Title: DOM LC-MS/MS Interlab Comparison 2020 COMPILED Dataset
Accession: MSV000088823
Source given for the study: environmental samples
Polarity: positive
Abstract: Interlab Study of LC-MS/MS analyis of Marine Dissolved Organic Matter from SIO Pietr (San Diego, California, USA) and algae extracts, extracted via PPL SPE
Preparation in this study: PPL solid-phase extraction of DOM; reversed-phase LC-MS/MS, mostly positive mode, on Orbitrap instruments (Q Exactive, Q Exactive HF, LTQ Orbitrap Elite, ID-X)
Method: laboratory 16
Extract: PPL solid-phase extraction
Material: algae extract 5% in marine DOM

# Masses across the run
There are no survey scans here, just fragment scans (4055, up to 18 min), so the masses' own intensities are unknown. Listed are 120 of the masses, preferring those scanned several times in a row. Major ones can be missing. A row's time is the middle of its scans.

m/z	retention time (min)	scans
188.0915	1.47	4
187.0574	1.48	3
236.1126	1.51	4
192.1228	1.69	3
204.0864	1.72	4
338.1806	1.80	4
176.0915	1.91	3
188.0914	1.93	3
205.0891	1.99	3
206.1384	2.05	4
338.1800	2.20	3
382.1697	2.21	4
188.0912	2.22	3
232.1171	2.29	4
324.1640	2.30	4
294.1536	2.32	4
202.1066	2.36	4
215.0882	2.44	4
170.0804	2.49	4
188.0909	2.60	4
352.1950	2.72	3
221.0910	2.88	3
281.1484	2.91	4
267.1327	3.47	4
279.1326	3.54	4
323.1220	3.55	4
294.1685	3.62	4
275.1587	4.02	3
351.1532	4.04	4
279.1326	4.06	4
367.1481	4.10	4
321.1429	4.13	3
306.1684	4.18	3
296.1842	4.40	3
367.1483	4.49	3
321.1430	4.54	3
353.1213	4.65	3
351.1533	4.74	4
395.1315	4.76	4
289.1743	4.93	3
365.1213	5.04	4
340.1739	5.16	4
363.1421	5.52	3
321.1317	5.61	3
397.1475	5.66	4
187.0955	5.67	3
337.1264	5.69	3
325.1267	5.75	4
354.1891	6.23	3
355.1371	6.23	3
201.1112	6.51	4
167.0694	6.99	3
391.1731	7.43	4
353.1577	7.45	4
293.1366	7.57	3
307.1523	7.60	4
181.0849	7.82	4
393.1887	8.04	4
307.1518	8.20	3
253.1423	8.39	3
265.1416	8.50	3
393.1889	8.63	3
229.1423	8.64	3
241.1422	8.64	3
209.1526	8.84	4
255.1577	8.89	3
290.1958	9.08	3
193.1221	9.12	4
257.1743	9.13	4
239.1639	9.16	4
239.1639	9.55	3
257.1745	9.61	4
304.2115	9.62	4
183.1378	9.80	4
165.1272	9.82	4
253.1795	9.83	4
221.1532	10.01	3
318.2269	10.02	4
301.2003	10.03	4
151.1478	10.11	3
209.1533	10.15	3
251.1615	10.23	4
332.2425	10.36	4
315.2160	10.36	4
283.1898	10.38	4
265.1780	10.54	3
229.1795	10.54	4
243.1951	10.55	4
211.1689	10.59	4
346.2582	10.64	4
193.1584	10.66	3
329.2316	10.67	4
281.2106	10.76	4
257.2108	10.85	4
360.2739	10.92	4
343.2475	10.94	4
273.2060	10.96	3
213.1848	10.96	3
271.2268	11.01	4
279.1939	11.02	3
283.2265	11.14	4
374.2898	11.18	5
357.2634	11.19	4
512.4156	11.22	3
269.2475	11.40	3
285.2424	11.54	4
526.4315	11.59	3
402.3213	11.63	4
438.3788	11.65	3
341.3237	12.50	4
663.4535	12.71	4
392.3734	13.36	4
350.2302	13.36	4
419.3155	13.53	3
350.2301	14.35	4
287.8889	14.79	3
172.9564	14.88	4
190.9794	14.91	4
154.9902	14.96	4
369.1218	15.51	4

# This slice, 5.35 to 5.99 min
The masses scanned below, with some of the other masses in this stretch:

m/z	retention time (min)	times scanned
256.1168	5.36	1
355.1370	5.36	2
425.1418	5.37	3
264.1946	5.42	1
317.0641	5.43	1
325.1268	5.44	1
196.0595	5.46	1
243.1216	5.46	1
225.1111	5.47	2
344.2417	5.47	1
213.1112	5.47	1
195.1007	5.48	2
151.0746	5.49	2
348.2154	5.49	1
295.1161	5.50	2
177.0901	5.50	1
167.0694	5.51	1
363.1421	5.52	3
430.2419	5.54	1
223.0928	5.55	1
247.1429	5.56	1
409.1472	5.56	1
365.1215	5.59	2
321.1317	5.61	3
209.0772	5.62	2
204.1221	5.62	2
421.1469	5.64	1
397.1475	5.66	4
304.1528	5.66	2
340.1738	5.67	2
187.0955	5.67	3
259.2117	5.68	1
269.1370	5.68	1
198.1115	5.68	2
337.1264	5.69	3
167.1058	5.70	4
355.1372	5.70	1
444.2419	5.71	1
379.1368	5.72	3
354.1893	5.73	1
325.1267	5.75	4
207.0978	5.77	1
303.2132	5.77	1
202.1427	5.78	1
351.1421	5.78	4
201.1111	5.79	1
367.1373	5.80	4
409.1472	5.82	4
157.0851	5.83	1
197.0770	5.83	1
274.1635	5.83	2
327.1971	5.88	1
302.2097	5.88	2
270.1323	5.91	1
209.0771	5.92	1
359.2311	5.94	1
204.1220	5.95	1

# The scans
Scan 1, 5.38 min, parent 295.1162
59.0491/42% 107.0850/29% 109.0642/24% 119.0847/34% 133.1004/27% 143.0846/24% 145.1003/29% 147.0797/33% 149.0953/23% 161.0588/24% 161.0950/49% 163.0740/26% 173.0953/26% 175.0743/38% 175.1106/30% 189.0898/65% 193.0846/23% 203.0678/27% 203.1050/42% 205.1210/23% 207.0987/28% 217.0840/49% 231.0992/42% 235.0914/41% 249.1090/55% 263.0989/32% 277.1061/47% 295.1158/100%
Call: C15H19O6+; most likely C15H18O6 as [M+H]+. No structure assigned. Estimated probability 0.84.
Fragment ions:
295.1158 precursor
277.1061 C15H17O5+ loss of H2O
217.0840 C13H13O3+ loss of C2H6O3
205.1210 C13H17O2+ loss of C2H2O4
203.1050 C13H15O2+ loss of C2H4O4
193.0846 C11H13O3+
189.0898 C12H13O2+
175.1106 C12H15O+
175.0743 C11H11O2+
173.0953 C12H13O+
163.0740 C10H11O2+
161.0950 C11H13O+
161.0588 C10H9O2+
149.0953 C10H13O+
147.0797 C10H11O+
145.1003 C11H13+
143.0846 C11H11+
133.1004 C10H13+
119.0847 C9H11+
109.0642 C7H9O+
107.0850 C8H11+
59.0491 C3H7O+

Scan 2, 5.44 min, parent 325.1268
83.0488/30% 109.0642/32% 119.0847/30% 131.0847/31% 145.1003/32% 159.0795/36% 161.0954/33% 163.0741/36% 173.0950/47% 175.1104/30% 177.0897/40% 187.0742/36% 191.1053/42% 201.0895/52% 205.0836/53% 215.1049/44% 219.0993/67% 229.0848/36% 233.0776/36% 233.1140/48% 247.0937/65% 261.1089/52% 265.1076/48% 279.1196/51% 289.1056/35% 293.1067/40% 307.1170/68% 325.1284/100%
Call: C16H21O7+; most likely C16H20O7 as [M+H]+. No structure assigned. Estimated probability 0.84.
Fragment ions:
325.1284 precursor
307.1170 C16H19O6+ loss of H2O
289.1056 C16H17O5+ loss of 2 H2O
265.1076 C14H17O5+ loss of C2H4O2
229.0848 C14H13O3+
215.1049 C14H15O2+
201.0895 C13H13O2+
191.1053 C12H15O2+
187.0742 C12H11O2+
177.0897 C11H13O2+
175.1104 C12H15O+
173.0950 C12H13O+
163.0741 C10H11O2+
161.0954 C11H13O+
159.0795 C11H11O+
145.1003 C11H13+
131.0847 C10H11+
119.0847 C9H11+
109.0642 C7H9O+
83.0488 C5H7O+

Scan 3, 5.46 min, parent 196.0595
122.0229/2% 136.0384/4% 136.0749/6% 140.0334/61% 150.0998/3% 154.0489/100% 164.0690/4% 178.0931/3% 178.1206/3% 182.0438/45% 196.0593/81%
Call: C9H10NO4+; most likely C9H9NO4 as [M+H]+. No structure assigned. Estimated probability 0.97.
Fragment ions:
196.0593 precursor
182.0438 C8H8NO4+ loss of CH2
154.0489 C7H8NO3+ loss of C2H2O
140.0334 C6H6NO3+ loss of C3H4O
Possible structures for C9H9NO4 [M+H]+ (probability):
COC(=O)c1cccc(C(=O)OC)n1 0.14
none of these 0.86

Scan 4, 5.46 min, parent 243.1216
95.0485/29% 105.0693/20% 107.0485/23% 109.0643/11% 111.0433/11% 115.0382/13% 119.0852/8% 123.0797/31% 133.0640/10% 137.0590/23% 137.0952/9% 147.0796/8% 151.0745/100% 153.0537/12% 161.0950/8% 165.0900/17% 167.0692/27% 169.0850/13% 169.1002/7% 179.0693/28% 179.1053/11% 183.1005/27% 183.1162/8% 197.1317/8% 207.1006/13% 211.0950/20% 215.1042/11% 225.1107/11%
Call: C12H19O5+; most likely C12H18O5 as [M+H]+. No structure assigned. Estimated probability 0.89.
Fragment ions:
225.1107 C12H17O4+ loss of H2O
211.0950 C11H15O4+ loss of CH4O
207.1006 C12H15O3+ loss of 2 H2O
183.1005 C10H15O3+ loss of C2H4O2
179.1053 C11H15O2+ loss of CH2O2 + H2O
179.0693 C10H11O3+
169.0850 C9H13O3+ loss of C3H6O2
167.0692 C9H11O3+ loss of C3H8O2
165.0900 C10H13O2+ loss of C2H6O3
161.0950 C11H13O+
153.0537 C8H9O3+ loss of C4H10O2
151.0745 C9H11O2+ loss of C3H8O3
147.0796 C10H11O+
137.0952 C9H13O+
137.0590 C8H9O2+
133.0640 C9H9O+
123.0797 C8H11O+
119.0852 C9H11+
115.0382 C5H7O3+
111.0433 C6H7O2+
109.0643 C7H9O+
107.0485 C7H7O+
105.0693 C8H9+
95.0485 C6H7O+

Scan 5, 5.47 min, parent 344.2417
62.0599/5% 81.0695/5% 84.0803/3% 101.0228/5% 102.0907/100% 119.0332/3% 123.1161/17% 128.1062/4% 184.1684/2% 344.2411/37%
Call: C18H34NO5+; most likely C18H33NO5 as [M+H]+. No structure assigned. Estimated probability 0.98. Class: Fatty Acyls.
Fragment ions:
344.2411 precursor
123.1161 C9H15+
102.0907 C5H12NO+
101.0228 C4H5O3+
81.0695 C6H9+
62.0599 C2H8NO+
Possible structures for C18H33NO5 [M+H]+ (probability):
CCCOC(=O)CCC(=O)OC1CC(C)(C)N(CCO)C(C)(C)C1 (in silico) 0.07
CC(C)OC(=O)CCC(=O)OC1CC(C)(C)N(CCO)C(C)(C)C1 (in silico) 0.04
none of these 0.89

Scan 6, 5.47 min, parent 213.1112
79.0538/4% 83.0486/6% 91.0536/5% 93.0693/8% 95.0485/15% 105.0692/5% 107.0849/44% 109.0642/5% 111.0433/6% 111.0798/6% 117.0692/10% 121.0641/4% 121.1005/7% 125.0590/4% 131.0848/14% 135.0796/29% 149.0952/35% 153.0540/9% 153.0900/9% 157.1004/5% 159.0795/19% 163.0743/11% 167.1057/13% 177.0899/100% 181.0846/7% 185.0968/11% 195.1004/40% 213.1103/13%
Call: Ion formula C11H17O4+; adduct and structure open. Estimated probability 1.00.
Fragment ions:
213.1103 precursor
195.1004 C11H15O3+ loss of H2O
181.0846 C10H13O3+ loss of CH4O
177.0899 C11H13O2+ loss of 2 H2O
167.1057 C10H15O2+ loss of CH2O2
163.0743 C10H11O2+
159.0795 C11H11O+ loss of 3 H2O
153.0900 C9H13O2+ loss of C2H4O2
153.0540 C8H9O3+ loss of C3H8O
149.0952 C10H13O+ loss of CH2O2 + H2O
135.0796 C9H11O+ loss of C2H6O3
131.0848 C10H11+
125.0590 C7H9O2+ loss of C4H8O2
121.1005 C9H13+ loss of C2H4O4
121.0641 C8H9O+ loss of C3H8O3
117.0692 C9H9+
111.0798 C7H11O+
111.0433 C6H7O2+
109.0642 C7H9O+
107.0849 C8H11+
105.0692 C8H9+
95.0485 C6H7O+
93.0693 C7H9+
91.0536 C7H7+
83.0486 C5H7O+
79.0538 C6H7+

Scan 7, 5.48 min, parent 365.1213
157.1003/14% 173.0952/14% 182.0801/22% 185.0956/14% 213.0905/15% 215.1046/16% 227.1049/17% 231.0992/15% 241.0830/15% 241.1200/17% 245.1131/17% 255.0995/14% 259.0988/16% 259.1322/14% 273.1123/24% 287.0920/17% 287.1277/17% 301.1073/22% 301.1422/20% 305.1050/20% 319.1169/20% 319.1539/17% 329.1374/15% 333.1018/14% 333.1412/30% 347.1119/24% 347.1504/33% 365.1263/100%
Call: Likely calcium adduct ion: CaC16H25N2O3S+. Estimated probability 0.71.

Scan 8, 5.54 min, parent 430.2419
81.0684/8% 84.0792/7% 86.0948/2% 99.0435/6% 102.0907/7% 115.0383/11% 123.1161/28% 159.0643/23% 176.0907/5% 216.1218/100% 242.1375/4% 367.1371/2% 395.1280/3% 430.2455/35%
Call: [M+H]+ of C21H35NO8; best candidate, uncertain: COC(=O)CCC(=O)OCCN1C(C)(C)CC(OC(=O)CCC(=O)OC)CC1(C)C. Estimated probability 0.66. Class: Carboxylic acids and derivatives.
Fragment ions:
430.2455 precursor
216.1218 C10H18NO4+
176.0907 C7H14NO4+
159.0643 C7H11O4+
123.1161 C9H15+
115.0383 C5H7O3+
102.0907 C5H12NO+
99.0435 C5H7O2+
Possible structures for C21H35NO8 [M+H]+ (probability):
COC(=O)CCC(=O)OCCN1C(C)(C)CC(OC(=O)CCC(=O)OC)CC1(C)C 0.66
none of these 0.34

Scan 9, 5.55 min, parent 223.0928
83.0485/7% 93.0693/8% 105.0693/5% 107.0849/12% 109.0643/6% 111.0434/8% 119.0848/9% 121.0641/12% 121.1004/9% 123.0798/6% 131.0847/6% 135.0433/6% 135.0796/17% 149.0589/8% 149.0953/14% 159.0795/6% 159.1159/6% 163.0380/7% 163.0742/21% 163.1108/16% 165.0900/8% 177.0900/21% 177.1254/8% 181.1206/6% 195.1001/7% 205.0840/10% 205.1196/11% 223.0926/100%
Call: C10H16NaO4+; most likely C10H16O4 as [M+Na]+. No structure assigned. Estimated probability 0.86.
Fragment ions:
223.0926 precursor
205.0840 C10H14NaO3+ loss of H2O
165.0900 C10H13O2+
163.0742 C10H11O2+
149.0953 C10H13O+
149.0589 C9H9O2+
135.0796 C9H11O+
135.0433 C8H7O2+
131.0847 C10H11+
123.0798 C8H11O+
121.1004 C9H13+
121.0641 C8H9O+
119.0848 C9H11+
111.0434 C6H7O2+
109.0643 C7H9O+
107.0849 C8H11+
105.0693 C8H9+
93.0693 C7H9+
83.0485 C5H7O+
Possible structures for C10H16O4 [M+Na]+ (probability):
Camphoric acid, CC1(C(=O)O)CCC(C(=O)O)C1(C)C 0.10
none of these 0.90

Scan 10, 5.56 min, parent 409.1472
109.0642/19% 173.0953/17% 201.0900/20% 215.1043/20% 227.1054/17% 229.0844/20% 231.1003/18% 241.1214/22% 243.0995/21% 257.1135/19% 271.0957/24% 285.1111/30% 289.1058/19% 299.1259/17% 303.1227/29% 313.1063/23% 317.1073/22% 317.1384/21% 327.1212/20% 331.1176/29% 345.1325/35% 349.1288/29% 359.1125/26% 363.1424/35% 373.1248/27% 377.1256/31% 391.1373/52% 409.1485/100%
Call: C20H25O9+; most likely C20H24O9 as [M+H]+. No structure assigned. Estimated probability 0.88.
Fragment ions:
409.1485 precursor
391.1373 C20H23O8+ loss of H2O
373.1248 C20H21O7+ loss of 2 H2O
363.1424 C19H23O7+ loss of CH2O2
359.1125 C19H19O7+
349.1288 C18H21O7+ loss of C2H4O2
345.1325 C19H21O6+ loss of CH2O2 + H2O
331.1176 C18H19O6+ loss of C2H6O3
327.1212 C19H19O5+
317.1384 C18H21O5+ loss of C2H4O4
313.1063 C18H17O5+
303.1227 C17H19O5+
299.1259 C18H19O4+
289.1058 C16H17O5+
285.1111 C17H17O4+
271.0957 C16H15O4+
243.0995 C15H15O3+
241.1214 C16H17O2+
231.1003 C14H15O3+
229.0844 C14H13O3+
227.1054 C15H15O2+
201.0900 C13H13O2+
173.0953 C12H13O+
109.0642 C7H9O+

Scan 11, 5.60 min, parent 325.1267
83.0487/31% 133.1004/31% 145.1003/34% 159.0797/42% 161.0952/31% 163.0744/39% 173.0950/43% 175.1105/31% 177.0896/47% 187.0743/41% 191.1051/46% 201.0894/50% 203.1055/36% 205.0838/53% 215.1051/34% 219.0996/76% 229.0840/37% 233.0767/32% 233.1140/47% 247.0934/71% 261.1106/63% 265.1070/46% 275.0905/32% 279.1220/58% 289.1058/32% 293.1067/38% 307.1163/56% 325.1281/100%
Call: C16H21O7+; most likely C16H20O7 as [M+H]+. No structure assigned. Estimated probability 0.84.
Fragment ions:
325.1281 precursor
307.1163 C16H19O6+ loss of H2O
289.1058 C16H17O5+ loss of 2 H2O
279.1220 C15H19O5+ loss of CH2O2
275.0905 C15H15O5+
265.1070 C14H17O5+ loss of C2H4O2
261.1106 C15H17O4+ loss of CH2O2 + H2O
229.0840 C14H13O3+
219.0996 C13H15O3+
215.1051 C14H15O2+
203.1055 C13H15O2+
201.0894 C13H13O2+
191.1051 C12H15O2+
187.0743 C12H11O2+
177.0896 C11H13O2+
175.1105 C12H15O+
173.0950 C12H13O+
163.0744 C10H11O2+
161.0952 C11H13O+
159.0797 C11H11O+
145.1003 C11H13+
133.1004 C10H13+
83.0487 C5H7O+

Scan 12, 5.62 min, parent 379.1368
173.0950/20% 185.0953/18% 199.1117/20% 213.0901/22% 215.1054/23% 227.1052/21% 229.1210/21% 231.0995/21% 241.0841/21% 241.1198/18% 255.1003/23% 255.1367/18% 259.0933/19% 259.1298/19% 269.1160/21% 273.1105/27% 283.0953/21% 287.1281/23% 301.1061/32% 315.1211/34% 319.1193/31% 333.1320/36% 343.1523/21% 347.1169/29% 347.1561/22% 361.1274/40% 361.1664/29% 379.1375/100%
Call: C19H23O8+; most likely C19H22O8 as [M+H]+. No structure assigned. Estimated probability 0.87.
Fragment ions:
379.1375 precursor
361.1274 C19H21O7+ loss of H2O
333.1320 C18H21O6+ loss of CH2O2
315.1211 C18H19O5+ loss of CH2O2 + H2O
301.1061 C17H17O5+ loss of C2H6O3
287.1281 C17H19O4+ loss of C2H4O4
283.0953 C17H15O4+
273.1105 C16H17O4+
269.1160 C17H17O3+
255.1367 C17H19O2+
255.1003 C16H15O3+
241.0841 C15H13O3+
231.0995 C14H15O3+
229.1210 C15H17O2+
227.1052 C15H15O2+
215.1054 C14H15O2+
213.0901 C14H13O2+
199.1117 C14H15O+
185.0953 C13H13O+
173.0950 C12H13O+

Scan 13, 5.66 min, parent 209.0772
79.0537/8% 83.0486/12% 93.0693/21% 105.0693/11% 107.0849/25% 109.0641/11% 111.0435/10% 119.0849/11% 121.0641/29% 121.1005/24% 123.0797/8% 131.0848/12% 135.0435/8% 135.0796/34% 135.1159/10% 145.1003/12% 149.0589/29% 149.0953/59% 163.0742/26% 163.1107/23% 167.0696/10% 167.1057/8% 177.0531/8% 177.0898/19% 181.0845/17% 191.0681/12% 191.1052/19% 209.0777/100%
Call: Tentative composition C9H14NaO4+. Estimated probability 0.58.
Fragment ions:
209.0777 precursor
191.0681 C9H12NaO3+ loss of H2O
167.0696 C9H11O3+
149.0589 C9H9O2+
135.0796 C9H11O+
135.0435 C8H7O2+
123.0797 C8H11O+ loss of CH3NaO3
121.0641 C8H9O+
111.0435 C6H7O2+ loss of C3H7NaO2
109.0641 C7H9O+
107.0849 C8H11+
105.0693 C8H9+
93.0693 C7H9+
83.0486 C5H7O+
79.0537 C6H7+

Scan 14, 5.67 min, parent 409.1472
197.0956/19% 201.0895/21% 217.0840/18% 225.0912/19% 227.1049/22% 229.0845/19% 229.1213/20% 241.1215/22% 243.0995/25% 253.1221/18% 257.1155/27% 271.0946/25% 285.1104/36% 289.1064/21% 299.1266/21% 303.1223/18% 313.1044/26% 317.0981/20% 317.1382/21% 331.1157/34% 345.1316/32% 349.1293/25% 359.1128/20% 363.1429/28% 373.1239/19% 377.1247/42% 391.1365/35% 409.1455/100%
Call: C20H25O9+; most likely C20H24O9 as [M+H]+. No structure assigned. Estimated probability 0.88.
Fragment ions:
409.1455 precursor
391.1365 C20H23O8+ loss of H2O
363.1429 C19H23O7+ loss of CH2O2
359.1128 C19H19O7+
349.1293 C18H21O7+ loss of C2H4O2
345.1316 C19H21O6+ loss of CH2O2 + H2O
331.1157 C18H19O6+ loss of C2H6O3
317.1382 C18H21O5+ loss of C2H4O4
313.1044 C18H17O5+
303.1223 C17H19O5+
299.1266 C18H19O4+
289.1064 C16H17O5+
285.1104 C17H17O4+
271.0946 C16H15O4+
257.1155 C16H17O3+
253.1221 C17H17O2+
243.0995 C15H15O3+
241.1215 C16H17O2+
229.1213 C15H17O2+
229.0845 C14H13O3+
227.1049 C15H15O2+
225.0912 C15H13O2+
217.0840 C13H13O3+
201.0895 C13H13O2+
197.0956 C14H13O+

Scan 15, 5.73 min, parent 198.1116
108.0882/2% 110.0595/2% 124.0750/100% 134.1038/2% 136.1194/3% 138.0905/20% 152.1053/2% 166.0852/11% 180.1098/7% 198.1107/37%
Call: C10H16NO3+; most likely C10H15NO3 as [M+H]+. No structure assigned. Estimated probability 0.73.
Fragment ions:
198.1107 precursor
166.0852 C9H12NO2+ loss of CH4O
138.0905 C8H12NO+ loss of C2H4O2
124.0750 C7H10NO+ loss of C3H6O2

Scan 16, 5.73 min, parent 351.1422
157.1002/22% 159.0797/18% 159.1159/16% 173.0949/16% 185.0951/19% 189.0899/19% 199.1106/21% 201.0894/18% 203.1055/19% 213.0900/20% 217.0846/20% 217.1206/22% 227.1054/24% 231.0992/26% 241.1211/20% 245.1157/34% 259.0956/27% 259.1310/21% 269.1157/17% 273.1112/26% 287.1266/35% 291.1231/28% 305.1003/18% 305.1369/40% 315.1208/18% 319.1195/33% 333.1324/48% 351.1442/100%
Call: C18H23O7+; most likely C18H22O7 as [M+H]+. No structure assigned. Estimated probability 0.72.
Fragment ions:
351.1442 precursor
333.1324 C18H21O6+ loss of H2O
315.1208 C18H19O5+ loss of 2 H2O
305.1369 C17H21O5+ loss of CH2O2
305.1003 C16H17O6+ loss of C2H6O
291.1231 C16H19O5+ loss of C2H4O2
287.1266 C17H19O4+ loss of CH2O2 + H2O
273.1112 C16H17O4+ loss of C2H6O3
269.1157 C17H17O3+
259.1310 C16H19O3+ loss of C2H4O4
259.0956 C15H15O4+ loss of C3H8O3
245.1157 C15H17O3+
241.1211 C16H17O2+
227.1054 C15H15O2+
217.1206 C14H17O2+
217.0846 C13H13O3+
213.0900 C14H13O2+
203.1055 C13H15O2+
201.0894 C13H13O2+
199.1106 C14H15O+
189.0899 C12H13O2+
185.0951 C13H13O+
173.0949 C12H13O+
159.1159 C12H15+
159.0797 C11H11O+
157.1002 C12H13+
Possible structures for C18H22O7 [M+H]+ (probability):
CCC1=CC(C(=O)O)C2C(=O)C(C(=O)OC)=C(CC)C2C1C(=O)OC 0.07
CCc1oc(=O)cc2c1CC1OC(=O)C3(C)C(O)C(O)C(O)C2(C)C13 0.04
none of these 0.89

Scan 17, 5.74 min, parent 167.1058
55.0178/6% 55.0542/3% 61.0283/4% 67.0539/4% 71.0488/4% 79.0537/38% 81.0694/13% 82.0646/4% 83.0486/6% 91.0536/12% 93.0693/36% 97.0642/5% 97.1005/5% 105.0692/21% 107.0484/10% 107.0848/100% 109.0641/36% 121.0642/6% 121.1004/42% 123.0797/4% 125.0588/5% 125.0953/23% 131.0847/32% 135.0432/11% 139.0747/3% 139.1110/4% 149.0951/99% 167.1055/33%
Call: Ion formula C10H15O2+; adduct and structure open. Possibly formed in the source. Estimated probability 1.00.
Fragment ions:
167.1055 precursor
149.0951 C10H13O+ loss of H2O
139.1110 C9H15O+ loss of CO
131.0847 C10H11+ loss of 2 H2O
125.0953 C8H13O+ loss of C2H2O
125.0588 C7H9O2+ loss of C3H6
121.1004 C9H13+ loss of CH2O2
121.0642 C8H9O+ loss of C2H6O
109.0641 C7H9O+ loss of C3H6O
107.0848 C8H11+ loss of C2H4O2
107.0484 C7H7O+ loss of C3H8O
105.0692 C8H9+ loss of C2H6O2
97.1005 C7H13+ loss of C3H2O2
97.0642 C6H9O+ loss of C4H6O
93.0693 C7H9+ loss of C3H6O2
91.0536 C7H7+ loss of C3H8O2
83.0486 C5H7O+ loss of C5H8O
81.0694 C6H9+ loss of C4H6O2
79.0537 C6H7+ loss of C4H8O2
67.0539 C5H7+
55.0178 C3H3O+

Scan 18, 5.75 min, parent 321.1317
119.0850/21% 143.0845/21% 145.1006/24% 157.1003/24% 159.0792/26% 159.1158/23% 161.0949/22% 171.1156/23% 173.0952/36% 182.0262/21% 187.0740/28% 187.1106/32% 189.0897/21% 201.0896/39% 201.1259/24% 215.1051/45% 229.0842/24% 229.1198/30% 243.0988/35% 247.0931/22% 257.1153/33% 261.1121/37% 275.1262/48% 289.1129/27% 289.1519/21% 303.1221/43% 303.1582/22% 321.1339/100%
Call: Ion formula C17H21O6+; adduct and structure open. Estimated probability 1.00.
Fragment ions:
321.1339 precursor
303.1221 C17H19O5+ loss of H2O
275.1262 C16H19O4+ loss of CH2O2
261.1121 C15H17O4+ loss of C2H4O2
257.1153 C16H17O3+ loss of CH2O2 + H2O
229.0842 C14H13O3+ loss of C3H8O3
215.1051 C14H15O2+
201.1259 C14H17O+
201.0896 C13H13O2+
189.0897 C12H13O2+
187.1106 C13H15O+
187.0740 C12H11O2+
173.0952 C12H13O+
171.1156 C13H15+
161.0949 C11H13O+
159.1158 C12H15+
159.0792 C11H11O+
157.1003 C12H13+
145.1006 C11H13+
143.0845 C11H11+
119.0850 C9H11+

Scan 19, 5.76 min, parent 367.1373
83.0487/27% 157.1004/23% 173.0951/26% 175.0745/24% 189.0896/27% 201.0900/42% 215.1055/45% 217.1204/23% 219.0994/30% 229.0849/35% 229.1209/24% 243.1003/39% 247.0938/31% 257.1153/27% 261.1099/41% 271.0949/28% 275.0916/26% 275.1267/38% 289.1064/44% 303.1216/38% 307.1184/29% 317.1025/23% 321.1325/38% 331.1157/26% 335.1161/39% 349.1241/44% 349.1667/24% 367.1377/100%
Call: C18H23O8+; most likely C18H22O8 as [M+H]+. No structure assigned. Estimated probability 0.96.
Fragment ions:
367.1377 precursor
331.1157 C18H19O6+ loss of 2 H2O
321.1325 C17H21O6+ loss of CH2O2
317.1025 C17H17O6+
307.1184 C16H19O6+ loss of C2H4O2
303.1216 C17H19O5+ loss of CH2O2 + H2O
289.1064 C16H17O5+ loss of C2H6O3
275.1267 C16H19O4+ loss of C2H4O4
275.0916 C15H15O5+ loss of C3H8O3
271.0949 C16H15O4+
261.1099 C15H17O4+
257.1153 C16H17O3+
243.1003 C15H15O3+
229.1209 C15H17O2+
229.0849 C14H13O3+
217.1204 C14H17O2+
215.1055 C14H15O2+
201.0900 C13H13O2+
189.0896 C12H13O2+
175.0745 C11H11O2+
173.0951 C12H13O+
157.1004 C12H13+
83.0487 C5H7O+

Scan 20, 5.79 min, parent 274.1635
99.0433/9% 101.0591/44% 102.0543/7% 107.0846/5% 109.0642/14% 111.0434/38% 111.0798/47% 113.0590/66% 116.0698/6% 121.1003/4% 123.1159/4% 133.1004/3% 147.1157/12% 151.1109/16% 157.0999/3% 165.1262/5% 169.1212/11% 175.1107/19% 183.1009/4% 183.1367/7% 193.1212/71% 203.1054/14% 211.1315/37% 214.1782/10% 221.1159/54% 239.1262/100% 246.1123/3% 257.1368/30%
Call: C13H24NO5+; most likely C13H20O5 as [M+NH4]+. No structure assigned. Estimated probability 0.99.
Fragment ions:
257.1368 C13H21O5+ loss of NH3
239.1262 C13H19O4+ loss of H2O + NH3
221.1159 C13H17O3+ loss of 2 H2O + NH3
211.1315 C12H19O3+ loss of CH5NO2
203.1054 C13H15O2+
193.1212 C12H17O2+
183.1367 C11H19O2+ loss of C2H5NO3
175.1107 C12H15O+
169.1212 C10H17O2+
165.1262 C11H17O+
151.1109 C10H15O+
147.1157 C11H15+
123.1159 C9H15+
113.0590 C6H9O2+
111.0798 C7H11O+
111.0434 C6H7O2+
109.0642 C7H9O+
107.0846 C8H11+
101.0591 C5H9O2+
99.0433 C5H7O2+
Possible structures for C13H20O5 [M+NH4]+ (probability):
CC1CC(C)(C2OC(=O)C(C)C(O)C2C)OC1=O 0.37
CC(=O)C1(C)CC2(O)CC(C)(C(C)=O)OC2(C)O1 0.08
none of these 0.55

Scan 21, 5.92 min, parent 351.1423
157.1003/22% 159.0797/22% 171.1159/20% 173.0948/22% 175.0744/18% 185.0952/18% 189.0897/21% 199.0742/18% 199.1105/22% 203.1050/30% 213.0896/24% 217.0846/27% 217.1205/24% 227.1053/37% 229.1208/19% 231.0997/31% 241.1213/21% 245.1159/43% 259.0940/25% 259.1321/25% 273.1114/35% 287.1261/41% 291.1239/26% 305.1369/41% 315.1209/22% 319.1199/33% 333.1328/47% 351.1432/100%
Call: C18H23O7+; most likely C18H22O7 as [M+H]+. No structure assigned. Estimated probability 0.91.
Fragment ions:
351.1432 precursor
333.1328 C18H21O6+ loss of H2O
315.1209 C18H19O5+ loss of 2 H2O
305.1369 C17H21O5+ loss of CH2O2
287.1261 C17H19O4+ loss of CH2O2 + H2O
273.1114 C16H17O4+ loss of C2H6O3
259.1321 C16H19O3+ loss of C2H4O4
259.0940 C15H15O4+ loss of C3H8O3
245.1159 C15H17O3+
241.1213 C16H17O2+
231.0997 C14H15O3+
229.1208 C15H17O2+
227.1053 C15H15O2+
217.1205 C14H17O2+
217.0846 C13H13O3+
213.0896 C14H13O2+
203.1050 C13H15O2+
199.1105 C14H15O+
199.0742 C13H11O2+
189.0897 C12H13O2+
185.0952 C13H13O+
175.0744 C11H11O2+
173.0948 C12H13O+
171.1159 C13H15+
159.0797 C11H11O+
157.1003 C12H13+
Possible structures for C18H22O7 [M+H]+ (probability):
CCc1oc(=O)cc2c1CC1OC(=O)C3(C)C(O)C(O)C(O)C2(C)C13 0.07
CC1C(=O)OC2CC34C5CC(C(C)(C)C)C3C(=O)OC4(C(=O)O5)C21O 0.04
none of these 0.89

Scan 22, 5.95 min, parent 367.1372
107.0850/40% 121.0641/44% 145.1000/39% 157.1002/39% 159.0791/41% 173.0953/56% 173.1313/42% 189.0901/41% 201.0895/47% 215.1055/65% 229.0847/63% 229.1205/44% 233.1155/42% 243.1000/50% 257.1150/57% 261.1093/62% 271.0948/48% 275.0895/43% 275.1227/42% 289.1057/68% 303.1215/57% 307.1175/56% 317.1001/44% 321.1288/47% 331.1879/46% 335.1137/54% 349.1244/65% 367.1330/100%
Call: C18H23O8+; most likely C18H22O8 as [M+H]+. No structure assigned. Estimated probability 0.86.
Fragment ions:
335.1137 C17H19O7+ loss of CH4O
317.1001 C17H17O6+
307.1175 C16H19O6+ loss of C2H4O2
303.1215 C17H19O5+ loss of CH2O2 + H2O
289.1057 C16H17O5+ loss of C2H6O3
275.0895 C15H15O5+ loss of C3H8O3
271.0948 C16H15O4+
257.1150 C16H17O3+
243.1000 C15H15O3+
233.1155 C14H17O3+
229.1205 C15H17O2+
229.0847 C14H13O3+
215.1055 C14H15O2+
201.0895 C13H13O2+
189.0901 C12H13O2+
173.1313 C13H17+
173.0953 C12H13O+
159.0791 C11H11O+
157.1002 C12H13+
145.1000 C11H13+
121.0641 C8H9O+
107.0850 C8H11+

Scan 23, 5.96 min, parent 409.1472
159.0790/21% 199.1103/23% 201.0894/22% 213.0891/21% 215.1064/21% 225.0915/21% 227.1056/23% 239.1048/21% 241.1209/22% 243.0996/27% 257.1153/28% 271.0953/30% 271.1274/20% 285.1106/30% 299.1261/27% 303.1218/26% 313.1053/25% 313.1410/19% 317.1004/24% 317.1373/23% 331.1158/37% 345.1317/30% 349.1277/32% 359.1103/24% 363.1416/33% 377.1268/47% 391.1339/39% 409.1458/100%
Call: C20H25O9+; most likely C20H24O9 as [M+H]+. No structure assigned. Estimated probability 0.95.
Fragment ions:
409.1458 precursor
363.1416 C19H23O7+ loss of CH2O2
359.1103 C19H19O7+
349.1277 C18H21O7+ loss of C2H4O2
345.1317 C19H21O6+ loss of CH2O2 + H2O
331.1158 C18H19O6+ loss of C2H6O3
317.1373 C18H21O5+ loss of C2H4O4
317.1004 C17H17O6+ loss of C3H8O3
313.1410 C19H21O4+ loss of CH4O5
313.1053 C18H17O5+
303.1218 C17H19O5+
299.1261 C18H19O4+
285.1106 C17H17O4+
271.0953 C16H15O4+
257.1153 C16H17O3+
243.0996 C15H15O3+
241.1209 C16H17O2+
239.1048 C16H15O2+
227.1056 C15H15O2+
225.0915 C15H13O2+
215.1064 C14H15O2+
213.0891 C14H13O2+
201.0894 C13H13O2+
199.1103 C14H15O+
159.0790 C11H11O+

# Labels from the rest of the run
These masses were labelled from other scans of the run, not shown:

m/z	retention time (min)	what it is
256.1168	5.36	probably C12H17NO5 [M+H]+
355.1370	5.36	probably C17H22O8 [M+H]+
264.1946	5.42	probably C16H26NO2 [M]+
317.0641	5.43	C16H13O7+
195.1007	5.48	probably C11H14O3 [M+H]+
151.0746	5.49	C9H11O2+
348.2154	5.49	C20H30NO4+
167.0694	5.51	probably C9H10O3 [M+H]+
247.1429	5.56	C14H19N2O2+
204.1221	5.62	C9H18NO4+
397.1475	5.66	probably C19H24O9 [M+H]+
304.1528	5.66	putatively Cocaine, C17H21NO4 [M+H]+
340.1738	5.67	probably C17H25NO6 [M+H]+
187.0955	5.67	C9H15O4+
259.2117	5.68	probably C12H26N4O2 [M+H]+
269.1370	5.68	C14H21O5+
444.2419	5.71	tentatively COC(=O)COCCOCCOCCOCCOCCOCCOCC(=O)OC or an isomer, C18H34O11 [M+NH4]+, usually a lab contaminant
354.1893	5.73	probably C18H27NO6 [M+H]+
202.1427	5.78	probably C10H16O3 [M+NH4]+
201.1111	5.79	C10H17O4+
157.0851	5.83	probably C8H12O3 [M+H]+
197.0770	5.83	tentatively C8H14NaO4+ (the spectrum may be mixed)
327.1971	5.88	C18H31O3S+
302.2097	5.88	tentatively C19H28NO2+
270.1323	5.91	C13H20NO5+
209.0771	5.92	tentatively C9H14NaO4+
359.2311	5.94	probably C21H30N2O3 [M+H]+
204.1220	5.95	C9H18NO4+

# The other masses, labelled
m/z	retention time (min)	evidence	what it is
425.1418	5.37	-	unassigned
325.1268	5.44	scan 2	probably C16H20O7 [M+H]+
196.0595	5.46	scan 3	probably C9H9NO4 [M+H]+
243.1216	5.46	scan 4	probably C12H18O5 [M+H]+
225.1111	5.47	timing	probably [M+H-H2O]+ of the molecule that gives 243.1216 (C12H18O5)
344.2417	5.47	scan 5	probably C18H33NO5 [M+H]+
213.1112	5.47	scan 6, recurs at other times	C11H17O4+ (perhaps background, or a peak's tail)
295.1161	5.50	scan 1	probably C15H18O6 [M+H]+
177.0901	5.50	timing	probably [M+H-H2O]+ of the molecule that gives 195.1007 (C11H14O3)
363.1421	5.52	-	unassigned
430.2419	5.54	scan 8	tentatively COC(=O)CCC(=O)OCCN1C(C)(C)CC(OC(=O)CCC(=O)OC)CC1(C)C, C21H35NO8 [M+H]+, usually a lab contaminant
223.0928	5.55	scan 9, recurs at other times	probably C10H16O4 [M+Na]+ (perhaps background, or a peak's tail)
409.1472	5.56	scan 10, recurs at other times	probably C20H24O9 [M+H]+ (perhaps background, or a peak's tail)
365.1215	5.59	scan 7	probably a calcium adduct ion
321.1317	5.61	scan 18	C17H21O6+
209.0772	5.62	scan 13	tentatively C9H14NaO4+
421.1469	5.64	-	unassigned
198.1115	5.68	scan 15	probably C10H15NO3 [M+H]+
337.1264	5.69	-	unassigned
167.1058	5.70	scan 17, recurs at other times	C10H15O2+ (perhaps background, or a peak's tail)
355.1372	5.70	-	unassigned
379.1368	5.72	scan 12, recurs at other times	probably C19H22O8 [M+H]+ (perhaps background, or a peak's tail)
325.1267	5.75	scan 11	probably C16H20O7 [M+H]+
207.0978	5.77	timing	probably [M+Na]+ of the molecule that gives 202.1427 (C10H16O3)
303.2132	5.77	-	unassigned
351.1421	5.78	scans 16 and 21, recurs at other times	probably C18H22O7 [M+H]+ (perhaps background, or a peak's tail)
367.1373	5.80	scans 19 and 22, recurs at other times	probably C18H22O8 [M+H]+ (perhaps background, or a peak's tail)
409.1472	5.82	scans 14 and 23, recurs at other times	probably C20H24O9 [M+H]+ (perhaps background, or a peak's tail)
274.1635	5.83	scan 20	probably C13H20O5 [M+NH4]+

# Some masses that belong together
- At 5.46 min, 2 masses probably come from one molecule, C12H18O5: 243.1216 [M+H]+ and 225.1111 [M+H-H2O]+.
- At 5.48 min, 2 masses probably come from one molecule, C11H14O3: 195.1007 [M+H]+ and 177.0901 [M+H-H2O]+.
- At 5.78 min, 2 masses probably come from one molecule, C10H16O3: 202.1427 [M+NH4]+ and 207.0978 [M+Na]+.